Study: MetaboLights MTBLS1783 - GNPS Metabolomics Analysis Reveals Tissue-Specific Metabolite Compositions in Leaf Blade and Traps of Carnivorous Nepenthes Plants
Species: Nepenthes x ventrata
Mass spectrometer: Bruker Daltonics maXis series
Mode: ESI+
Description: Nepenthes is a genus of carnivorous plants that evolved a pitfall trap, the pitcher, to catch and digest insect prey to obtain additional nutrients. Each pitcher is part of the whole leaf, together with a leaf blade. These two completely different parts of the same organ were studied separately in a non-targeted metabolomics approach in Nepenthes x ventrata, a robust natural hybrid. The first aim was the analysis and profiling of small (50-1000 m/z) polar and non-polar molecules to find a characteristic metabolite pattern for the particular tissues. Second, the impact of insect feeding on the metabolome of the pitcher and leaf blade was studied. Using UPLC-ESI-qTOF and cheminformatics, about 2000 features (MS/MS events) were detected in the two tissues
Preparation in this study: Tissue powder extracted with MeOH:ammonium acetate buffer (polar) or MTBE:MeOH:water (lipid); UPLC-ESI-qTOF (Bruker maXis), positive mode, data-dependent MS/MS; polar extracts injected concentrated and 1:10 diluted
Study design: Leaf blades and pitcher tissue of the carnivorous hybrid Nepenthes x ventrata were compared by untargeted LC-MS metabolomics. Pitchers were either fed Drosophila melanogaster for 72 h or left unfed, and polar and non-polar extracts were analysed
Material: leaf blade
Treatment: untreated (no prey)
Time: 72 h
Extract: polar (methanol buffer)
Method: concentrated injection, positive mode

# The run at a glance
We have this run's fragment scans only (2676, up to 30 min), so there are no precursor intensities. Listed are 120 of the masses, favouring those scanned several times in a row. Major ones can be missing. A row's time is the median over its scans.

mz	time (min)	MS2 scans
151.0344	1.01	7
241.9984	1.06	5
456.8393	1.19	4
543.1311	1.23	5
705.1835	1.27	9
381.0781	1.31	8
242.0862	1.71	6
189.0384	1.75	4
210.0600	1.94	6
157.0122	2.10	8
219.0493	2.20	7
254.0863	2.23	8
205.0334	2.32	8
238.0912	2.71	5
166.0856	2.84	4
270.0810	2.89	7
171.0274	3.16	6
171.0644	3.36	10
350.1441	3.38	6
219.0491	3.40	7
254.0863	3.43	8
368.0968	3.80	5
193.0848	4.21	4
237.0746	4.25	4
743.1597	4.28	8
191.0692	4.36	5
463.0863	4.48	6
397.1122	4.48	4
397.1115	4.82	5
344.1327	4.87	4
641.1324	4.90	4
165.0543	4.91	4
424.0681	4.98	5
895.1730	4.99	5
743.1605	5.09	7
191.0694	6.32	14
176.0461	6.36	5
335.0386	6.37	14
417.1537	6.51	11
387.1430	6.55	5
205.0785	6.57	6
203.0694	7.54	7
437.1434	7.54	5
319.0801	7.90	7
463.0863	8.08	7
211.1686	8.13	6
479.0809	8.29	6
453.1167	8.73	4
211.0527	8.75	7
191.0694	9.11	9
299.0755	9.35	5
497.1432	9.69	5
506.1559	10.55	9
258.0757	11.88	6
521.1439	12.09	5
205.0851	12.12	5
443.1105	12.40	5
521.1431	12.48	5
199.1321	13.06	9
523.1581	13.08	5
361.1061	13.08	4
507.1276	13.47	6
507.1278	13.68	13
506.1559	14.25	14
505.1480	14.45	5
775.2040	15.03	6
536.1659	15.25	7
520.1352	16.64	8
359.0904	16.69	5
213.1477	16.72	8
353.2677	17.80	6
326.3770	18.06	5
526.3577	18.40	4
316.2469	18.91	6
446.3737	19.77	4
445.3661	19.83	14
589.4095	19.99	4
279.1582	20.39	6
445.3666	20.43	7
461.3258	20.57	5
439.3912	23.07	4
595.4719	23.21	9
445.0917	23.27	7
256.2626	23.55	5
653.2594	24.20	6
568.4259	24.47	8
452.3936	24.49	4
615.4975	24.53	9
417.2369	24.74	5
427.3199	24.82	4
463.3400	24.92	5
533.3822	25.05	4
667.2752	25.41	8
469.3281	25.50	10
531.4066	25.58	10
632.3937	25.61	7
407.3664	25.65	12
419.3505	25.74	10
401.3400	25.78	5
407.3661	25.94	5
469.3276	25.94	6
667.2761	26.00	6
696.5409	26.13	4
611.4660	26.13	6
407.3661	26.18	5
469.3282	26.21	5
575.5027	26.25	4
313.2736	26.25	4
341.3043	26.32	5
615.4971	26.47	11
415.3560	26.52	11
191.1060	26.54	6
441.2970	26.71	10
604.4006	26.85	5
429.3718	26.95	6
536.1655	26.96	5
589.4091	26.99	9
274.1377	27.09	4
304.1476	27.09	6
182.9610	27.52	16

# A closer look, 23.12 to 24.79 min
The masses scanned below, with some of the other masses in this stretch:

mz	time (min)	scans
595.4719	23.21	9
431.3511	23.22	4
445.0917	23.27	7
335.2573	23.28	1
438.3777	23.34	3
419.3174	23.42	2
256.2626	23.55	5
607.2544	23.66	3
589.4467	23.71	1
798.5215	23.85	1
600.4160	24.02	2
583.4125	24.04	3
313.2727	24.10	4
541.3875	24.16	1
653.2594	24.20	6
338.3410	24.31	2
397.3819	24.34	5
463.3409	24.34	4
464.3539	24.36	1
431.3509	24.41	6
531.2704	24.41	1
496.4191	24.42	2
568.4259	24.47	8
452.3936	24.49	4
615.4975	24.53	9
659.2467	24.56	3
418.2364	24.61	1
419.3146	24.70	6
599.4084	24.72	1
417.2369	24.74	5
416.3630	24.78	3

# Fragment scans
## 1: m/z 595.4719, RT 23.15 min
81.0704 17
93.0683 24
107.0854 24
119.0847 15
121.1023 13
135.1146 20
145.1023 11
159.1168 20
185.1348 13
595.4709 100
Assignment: Best ion formula, uncertain: C39H63O4+.

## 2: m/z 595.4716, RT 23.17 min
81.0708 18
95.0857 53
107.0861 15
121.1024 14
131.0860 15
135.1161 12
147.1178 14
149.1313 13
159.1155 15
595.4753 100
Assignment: By mass alone: 135.1161 C10H15+, 131.0860 C10H11+, 107.0861 C8H11+, 95.0857 C7H11+.

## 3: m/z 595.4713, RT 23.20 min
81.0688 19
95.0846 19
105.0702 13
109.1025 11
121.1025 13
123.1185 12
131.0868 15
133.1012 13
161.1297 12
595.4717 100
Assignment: Best ion formula, uncertain: C39H63O4+.

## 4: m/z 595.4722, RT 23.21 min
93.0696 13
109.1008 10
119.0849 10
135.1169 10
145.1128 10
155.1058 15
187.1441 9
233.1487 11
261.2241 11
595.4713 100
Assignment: The ion is C39H63O4+. A better scan would help confirm this.

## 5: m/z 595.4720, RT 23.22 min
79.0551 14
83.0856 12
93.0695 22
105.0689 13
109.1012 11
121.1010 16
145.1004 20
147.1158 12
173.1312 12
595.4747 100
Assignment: The ion is C39H63O4+. A better scan would help confirm this.

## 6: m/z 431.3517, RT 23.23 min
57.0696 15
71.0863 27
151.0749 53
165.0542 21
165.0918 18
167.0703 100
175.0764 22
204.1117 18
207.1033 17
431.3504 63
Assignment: Best ion formula, uncertain: C28H47O3+.

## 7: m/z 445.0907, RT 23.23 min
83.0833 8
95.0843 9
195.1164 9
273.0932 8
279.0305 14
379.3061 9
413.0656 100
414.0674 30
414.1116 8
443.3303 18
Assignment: Mass differences fit CH4O to 413.0656.

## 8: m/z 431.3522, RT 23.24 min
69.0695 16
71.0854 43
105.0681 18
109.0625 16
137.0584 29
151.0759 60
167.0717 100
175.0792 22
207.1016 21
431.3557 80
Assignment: By mass alone: 151.0759 C9H11O2+, 71.0854 C5H11+, 69.0695 C5H9+.

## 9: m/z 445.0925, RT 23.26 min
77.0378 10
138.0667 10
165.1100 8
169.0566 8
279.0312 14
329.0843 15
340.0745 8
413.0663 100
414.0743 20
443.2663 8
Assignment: Mass differences fit CH4O to 413.0663. By mass alone: 77.0378 C6H5+.

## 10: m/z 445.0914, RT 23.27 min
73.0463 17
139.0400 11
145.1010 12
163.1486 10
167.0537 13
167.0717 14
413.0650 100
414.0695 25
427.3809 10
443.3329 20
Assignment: Mass differences fit CH4O to 413.0650. By mass alone: 163.1486 C12H19+, 145.1010 C11H13+.

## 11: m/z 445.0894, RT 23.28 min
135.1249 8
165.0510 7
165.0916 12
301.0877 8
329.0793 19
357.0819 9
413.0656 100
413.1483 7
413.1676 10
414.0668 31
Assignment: Best ion formula, uncertain: C23H18NaO8+. A better scan would help confirm this.

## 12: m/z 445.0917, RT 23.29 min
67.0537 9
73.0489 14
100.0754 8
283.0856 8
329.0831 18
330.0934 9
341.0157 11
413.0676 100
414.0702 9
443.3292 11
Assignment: Mass differences fit CH4O to 413.0676. By mass alone: 100.0754 C5H10NO+, 67.0537 C5H7+.

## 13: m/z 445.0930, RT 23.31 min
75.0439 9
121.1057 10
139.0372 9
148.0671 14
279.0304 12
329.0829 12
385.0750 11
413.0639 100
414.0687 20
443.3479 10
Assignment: By mass alone: 75.0439 C3H7O2+.

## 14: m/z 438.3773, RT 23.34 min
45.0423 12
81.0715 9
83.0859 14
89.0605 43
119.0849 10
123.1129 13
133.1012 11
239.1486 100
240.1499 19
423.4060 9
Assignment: Best ion formula, uncertain: C23H52NO6+. A better scan would help confirm this.
Structure candidates for C23H48O6 [M+NH4]+, most likely first: 0.24 2-[2-[2-[2-(2-tridecoxyethoxy)ethoxy]ethoxy]ethoxy]ethanol, CCCCCCCCCCCCCOCCOCCOCCOCCOCCO; 0.76 something else
Annotated peaks: 83.0859 C6H11+; 119.0849 C9H11+; 133.1012 C10H13+; 239.1486 C10H23O6+

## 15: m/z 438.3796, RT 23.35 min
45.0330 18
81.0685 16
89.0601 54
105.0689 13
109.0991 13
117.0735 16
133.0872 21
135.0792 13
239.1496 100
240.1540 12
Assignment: Best ion formula, uncertain: C23H52NO6+. A better scan would help confirm this.
Structure candidates for C23H48O6 [M+NH4]+, most likely first: 0.24 2-[2-[2-[2-(2-tridecoxyethoxy)ethoxy]ethoxy]ethoxy]ethanol, CCCCCCCCCCCCCOCCOCCOCCOCCOCCO; 0.76 something else
Annotated peaks: 45.0330 C2H5O+; 105.0689 C8H9+; 239.1496 C10H23O6+

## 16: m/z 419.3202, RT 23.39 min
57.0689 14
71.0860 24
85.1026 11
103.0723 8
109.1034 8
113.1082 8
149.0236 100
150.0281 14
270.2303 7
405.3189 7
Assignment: By mass alone: 71.0860 C5H11+.

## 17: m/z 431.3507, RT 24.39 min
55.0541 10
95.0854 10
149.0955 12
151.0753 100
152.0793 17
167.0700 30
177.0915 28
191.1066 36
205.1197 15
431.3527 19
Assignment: The ion is C28H47O3+.
Annotated peaks: 55.0541 C4H7+; 95.0854 C7H11+; 149.0955 C10H13O+; 151.0753 C9H11O2+; 167.0700 C9H11O3+; 177.0915 C11H13O2+; 191.1066 C12H15O2+; 431.3527 precursor

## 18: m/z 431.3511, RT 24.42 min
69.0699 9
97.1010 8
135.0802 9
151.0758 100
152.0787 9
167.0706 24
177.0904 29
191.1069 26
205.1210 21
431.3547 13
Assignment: The ion is C28H47O3+.
Annotated peaks: 69.0699 C5H9+; 97.1010 C7H13+; 135.0802 C9H11O+; 151.0758 C9H11O2+; 167.0706 C9H11O3+; 177.0904 C11H13O2+; 191.1069 C12H15O2+; 431.3547 precursor

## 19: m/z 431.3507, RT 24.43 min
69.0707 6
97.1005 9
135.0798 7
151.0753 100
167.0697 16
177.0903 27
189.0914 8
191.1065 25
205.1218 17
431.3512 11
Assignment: The ion is C28H47O3+. Likely class: Prenol lipids.
Annotated peaks: 69.0707 C5H9+; 97.1005 C7H13+; 135.0798 C9H11O+; 151.0753 C9H11O2+; 167.0697 C9H11O3+; 177.0903 C11H13O2+; 189.0914 C12H13O2+; 191.1065 C12H15O2+; 205.1218 C13H17O2+; 431.3512 precursor

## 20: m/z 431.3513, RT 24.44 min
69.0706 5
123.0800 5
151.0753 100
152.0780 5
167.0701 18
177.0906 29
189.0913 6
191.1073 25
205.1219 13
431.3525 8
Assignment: The ion is C28H47O3+.
Annotated peaks: 69.0706 C5H9+; 123.0800 C8H11O+; 151.0753 C9H11O2+; 167.0701 C9H11O3+; 177.0906 C11H13O2+; 189.0913 C12H13O2+; 191.1073 C12H15O2+; 205.1219 C13H17O2+; 431.3525 precursor

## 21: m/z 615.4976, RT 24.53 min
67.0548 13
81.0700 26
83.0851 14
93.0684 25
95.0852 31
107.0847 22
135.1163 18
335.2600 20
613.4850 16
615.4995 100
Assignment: Best ion formula, uncertain: C39H67O5+.
Annotated peaks: 67.0548 C5H7+; 81.0700 C6H9+; 83.0851 C6H11+; 95.0852 C7H11+; 107.0847 C8H11+; 135.1163 C10H15+; 615.4995 precursor

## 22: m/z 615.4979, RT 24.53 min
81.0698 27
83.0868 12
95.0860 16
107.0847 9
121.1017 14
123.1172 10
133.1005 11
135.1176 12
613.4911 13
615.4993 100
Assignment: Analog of DG 36:6; mass difference +2.0157, +H2. Likely C39H66O5, observed as [M+H]+. The formula is firmer than the structure.
Annotated peaks: 81.0698 C6H9+; 95.0860 C7H11+; 107.0847 C8H11+; 121.1017 C9H13+; 123.1172 C9H15+; 133.1005 C10H13+; 135.1176 C10H15+; 615.4993 precursor

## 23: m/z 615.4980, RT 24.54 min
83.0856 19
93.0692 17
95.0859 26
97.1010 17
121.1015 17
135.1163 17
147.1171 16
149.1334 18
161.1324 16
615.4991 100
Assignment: C39H67O5+; most likely C39H66O5 as [M+H]+. No structure assigned. Likely class: Glycerolipids.
Annotated peaks: 83.0856 C6H11+; 93.0692 C7H9+; 95.0859 C7H11+; 97.1010 C7H13+; 121.1015 C9H13+; 135.1163 C10H15+; 147.1171 C11H15+; 161.1324 C12H17+; 615.4991 precursor

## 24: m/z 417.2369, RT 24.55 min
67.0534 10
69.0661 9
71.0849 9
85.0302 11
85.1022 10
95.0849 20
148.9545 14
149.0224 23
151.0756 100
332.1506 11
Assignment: C23H33N2O5+; most likely C23H32N2O5 as [M+H]+. No structure assigned. A better scan would help confirm this.
Annotated peaks: 67.0534 C5H7+; 71.0849 C5H11+; 95.0849 C7H11+; 149.0224 C8H5O3+; 151.0756 C9H11O2+

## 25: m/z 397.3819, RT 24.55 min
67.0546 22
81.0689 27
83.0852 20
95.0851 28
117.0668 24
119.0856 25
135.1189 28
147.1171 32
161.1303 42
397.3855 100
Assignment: By mass alone: 147.1171 C11H15+, 119.0856 C9H11+, 95.0851 C7H11+, 83.0852 C6H11+, 67.0546 C5H7+.

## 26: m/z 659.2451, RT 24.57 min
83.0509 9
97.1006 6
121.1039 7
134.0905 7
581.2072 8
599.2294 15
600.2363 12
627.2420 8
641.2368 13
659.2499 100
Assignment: Best ion formula, uncertain: C36H36N4NaO7+. This ion alone may not settle the call.
Annotated peaks: 97.1006 C7H13+; 599.2294 C36H31N4O5+; 641.2368 C36H34N4NaO6+; 659.2499 precursor

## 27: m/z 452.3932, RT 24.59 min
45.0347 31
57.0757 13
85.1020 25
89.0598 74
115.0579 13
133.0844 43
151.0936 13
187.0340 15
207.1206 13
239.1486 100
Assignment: Best ion formula, uncertain: C24H54NO6+. A better scan would help confirm this.

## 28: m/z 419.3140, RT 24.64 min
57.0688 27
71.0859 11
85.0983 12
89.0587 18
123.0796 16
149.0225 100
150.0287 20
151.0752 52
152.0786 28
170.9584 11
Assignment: C26H43O4+; most likely C26H42O4 as [M+H]+. No structure assigned. Likely class: Benzene and substituted derivatives.
Structure candidates for C26H42O4 [M+H]+, most likely first: 0.25 Diisononyl phthalate, CC(C)CCCCCCOC(=O)c1ccccc1C(=O)OCCCCCCC(C)C; 0.04 Octyl decyl phthalate, CCCCCCCCCCOC(=O)c1ccccc1C(=O)OCCCCCCCC; 0.04 bis(2-ethylheptyl) benzene-1,2-dicarboxylate, CCCCCC(CC)COC(=O)c1ccccc1C(=O)OCC(CC)CCCCC; 0.04 bis(4,5,5-trimethylhexyl) benzene-1,2-dicarboxylate, CC(CCCOC(=O)c1ccccc1C(=O)OCCCC(C)C(C)(C)C)C(C)(C)C; 0.63 something else
Annotated peaks: 57.0688 C4H9+; 71.0859 C5H11+; 123.0796 C8H11O+; 149.0225 C8H5O3+; 151.0752 C9H11O2+

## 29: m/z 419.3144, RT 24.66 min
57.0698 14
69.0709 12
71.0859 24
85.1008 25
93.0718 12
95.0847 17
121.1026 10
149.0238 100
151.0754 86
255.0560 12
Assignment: C26H43O4+; most likely C26H42O4 as [M+H]+. No structure assigned. Likely class: Benzene and substituted derivatives.
Annotated peaks: 57.0698 C4H9+; 71.0859 C5H11+; 85.1008 C6H13+; 95.0847 C7H11+; 149.0238 C8H5O3+; 151.0754 C9H11O2+

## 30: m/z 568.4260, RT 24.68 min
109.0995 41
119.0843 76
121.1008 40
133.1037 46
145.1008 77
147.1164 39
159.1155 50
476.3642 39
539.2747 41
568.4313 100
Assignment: By mass alone: 147.1164 C11H15+, 145.1008 C11H13+, 121.1008 C9H13+.

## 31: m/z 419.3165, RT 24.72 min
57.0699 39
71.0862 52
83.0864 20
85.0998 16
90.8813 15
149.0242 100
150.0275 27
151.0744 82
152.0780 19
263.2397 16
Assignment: The ion is C26H43O4+. A better scan would help confirm this.

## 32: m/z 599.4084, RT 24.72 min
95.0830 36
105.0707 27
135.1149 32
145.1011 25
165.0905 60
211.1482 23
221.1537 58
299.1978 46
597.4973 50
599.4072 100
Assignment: By mass alone: 145.1011 C11H13+.

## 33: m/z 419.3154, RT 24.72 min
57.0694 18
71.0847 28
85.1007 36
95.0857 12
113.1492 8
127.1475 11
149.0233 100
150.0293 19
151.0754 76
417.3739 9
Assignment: Best ion formula, uncertain: C26H43O4+.
Annotated peaks: 57.0694 C4H9+; 71.0847 C5H11+; 85.1007 C6H13+; 95.0857 C7H11+; 127.1475 C9H19+; 149.0233 C8H5O3+; 151.0754 C9H11O2+

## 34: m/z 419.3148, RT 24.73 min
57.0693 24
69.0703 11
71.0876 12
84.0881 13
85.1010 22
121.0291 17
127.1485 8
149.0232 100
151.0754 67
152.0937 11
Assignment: C26H43O4+; most likely C26H42O4 as [M+H]+. No structure assigned.
Structure candidates for C26H42O4 [M+H]+, most likely first: 0.09 Diisononyl phthalate, CC(C)CCCCCCOC(=O)c1ccccc1C(=O)OCCCCCCC(C)C; 0.07 Octyl decyl phthalate, CCCCCCCCCCOC(=O)c1ccccc1C(=O)OCCCCCCCC; 0.07 bis(6,6-dimethylheptyl) benzene-1,2-dicarboxylate, CC(C)(C)CCCCCOC(=O)c1ccccc1C(=O)OCCCCCC(C)(C)C; 0.05 2-octadecoxycarbonylbenzoic acid, CCCCCCCCCCCCCCCCCCOC(=O)c1ccccc1C(=O)O; 0.05 Dinonyl phthalate, CCCCCCCCCOC(=O)c1ccccc1C(=O)OCCCCCCCCC; 0.67 something else
Annotated peaks: 57.0693 C4H9+; 69.0703 C5H9+; 85.1010 C6H13+; 121.0291 C7H5O2+; 127.1485 C9H19+; 149.0232 C8H5O3+; 151.0754 C9H11O2+

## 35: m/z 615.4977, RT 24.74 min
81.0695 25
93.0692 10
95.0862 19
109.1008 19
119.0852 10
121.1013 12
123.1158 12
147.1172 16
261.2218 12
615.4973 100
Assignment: Best ion formula, uncertain: C39H67O5+.
Annotated peaks: 81.0695 C6H9+; 93.0692 C7H9+; 95.0862 C7H11+; 109.1008 C8H13+; 119.0852 C9H11+; 121.1013 C9H13+; 123.1158 C9H15+; 147.1172 C11H15+; 261.2218 C18H29O+; 615.4973 precursor

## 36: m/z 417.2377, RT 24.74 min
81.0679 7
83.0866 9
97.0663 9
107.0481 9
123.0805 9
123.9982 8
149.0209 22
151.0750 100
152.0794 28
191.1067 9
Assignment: Best ion formula, uncertain: C23H33N2O5+. A better scan would help confirm this.
Annotated peaks: 107.0481 C7H7O+; 123.0805 C8H11O+; 151.0750 C9H11O2+; 191.1067 C12H15O2+

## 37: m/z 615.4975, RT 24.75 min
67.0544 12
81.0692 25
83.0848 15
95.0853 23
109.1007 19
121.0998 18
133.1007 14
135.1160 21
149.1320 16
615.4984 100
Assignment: C39H67O5+; most likely C39H66O5 as [M+H]+. No structure assigned. Likely class: Glycerolipids.
Annotated peaks: 67.0544 C5H7+; 81.0692 C6H9+; 83.0848 C6H11+; 95.0853 C7H11+; 109.1007 C8H13+; 133.1007 C10H13+; 135.1160 C10H15+; 149.1320 C11H17+; 615.4984 precursor

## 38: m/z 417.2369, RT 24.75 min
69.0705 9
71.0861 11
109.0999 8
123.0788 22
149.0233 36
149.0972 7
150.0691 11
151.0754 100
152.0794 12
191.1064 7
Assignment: Best ion formula, uncertain: C23H33N2O5+. A better scan would help confirm this.
Annotated peaks: 69.0705 C5H9+; 71.0861 C5H11+; 149.0233 C8H5O3+; 151.0754 C9H11O2+; 191.1064 C12H15O2+

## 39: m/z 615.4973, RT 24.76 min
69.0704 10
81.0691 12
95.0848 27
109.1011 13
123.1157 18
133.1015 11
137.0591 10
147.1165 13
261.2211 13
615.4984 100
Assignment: C39H67O5+; most likely C39H66O5 as [M+H]+. No structure assigned.
Annotated peaks: 69.0704 C5H9+; 81.0691 C6H9+; 95.0848 C7H11+; 109.1011 C8H13+; 123.1157 C9H15+; 133.1015 C10H13+; 137.0591 C8H9O2+; 147.1165 C11H15+; 261.2211 C18H29O+; 615.4984 precursor

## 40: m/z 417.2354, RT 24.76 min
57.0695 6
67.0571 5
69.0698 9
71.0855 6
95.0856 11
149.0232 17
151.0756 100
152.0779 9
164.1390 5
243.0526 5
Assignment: By mass alone: 164.1390 C6H18N3O2+, 151.0756 C9H11O2+, 95.0856 C7H11+, 71.0855 C5H11+, 69.0698 C5H9+, 57.0695 C4H9+.

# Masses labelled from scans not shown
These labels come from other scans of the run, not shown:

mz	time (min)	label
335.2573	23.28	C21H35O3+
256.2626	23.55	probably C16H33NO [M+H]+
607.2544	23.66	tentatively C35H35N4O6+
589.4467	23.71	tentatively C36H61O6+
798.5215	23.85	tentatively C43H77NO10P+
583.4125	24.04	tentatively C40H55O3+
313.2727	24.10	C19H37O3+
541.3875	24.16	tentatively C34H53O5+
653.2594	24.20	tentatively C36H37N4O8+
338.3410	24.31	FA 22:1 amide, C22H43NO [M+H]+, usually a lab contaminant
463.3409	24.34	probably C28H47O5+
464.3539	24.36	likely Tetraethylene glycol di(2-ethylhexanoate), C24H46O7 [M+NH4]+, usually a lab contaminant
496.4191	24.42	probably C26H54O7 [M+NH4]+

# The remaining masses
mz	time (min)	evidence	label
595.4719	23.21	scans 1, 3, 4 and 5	tentatively C39H63O4+
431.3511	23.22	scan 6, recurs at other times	tentatively C28H47O3+ (perhaps background, or a peak's tail)
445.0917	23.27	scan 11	tentatively C23H18NaO8+
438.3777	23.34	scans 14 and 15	tentatively C23H52NO6+
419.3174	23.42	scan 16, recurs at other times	unlabelled (perhaps background, or a peak's tail)
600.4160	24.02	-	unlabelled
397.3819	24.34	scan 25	unlabelled
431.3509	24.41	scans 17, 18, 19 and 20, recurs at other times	C28H47O3+ (perhaps background, or a peak's tail)
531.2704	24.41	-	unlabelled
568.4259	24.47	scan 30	unlabelled
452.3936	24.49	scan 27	tentatively C24H54NO6+
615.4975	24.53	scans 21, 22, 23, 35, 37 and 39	probably C39H66O5 [M+H]+
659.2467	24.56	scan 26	tentatively C36H36N4NaO7+
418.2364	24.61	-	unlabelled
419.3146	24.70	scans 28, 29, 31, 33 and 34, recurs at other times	probably C26H42O4 [M+H]+ (perhaps background, or a peak's tail)
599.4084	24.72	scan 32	unlabelled
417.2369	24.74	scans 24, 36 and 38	probably C23H32N2O5 [M+H]+
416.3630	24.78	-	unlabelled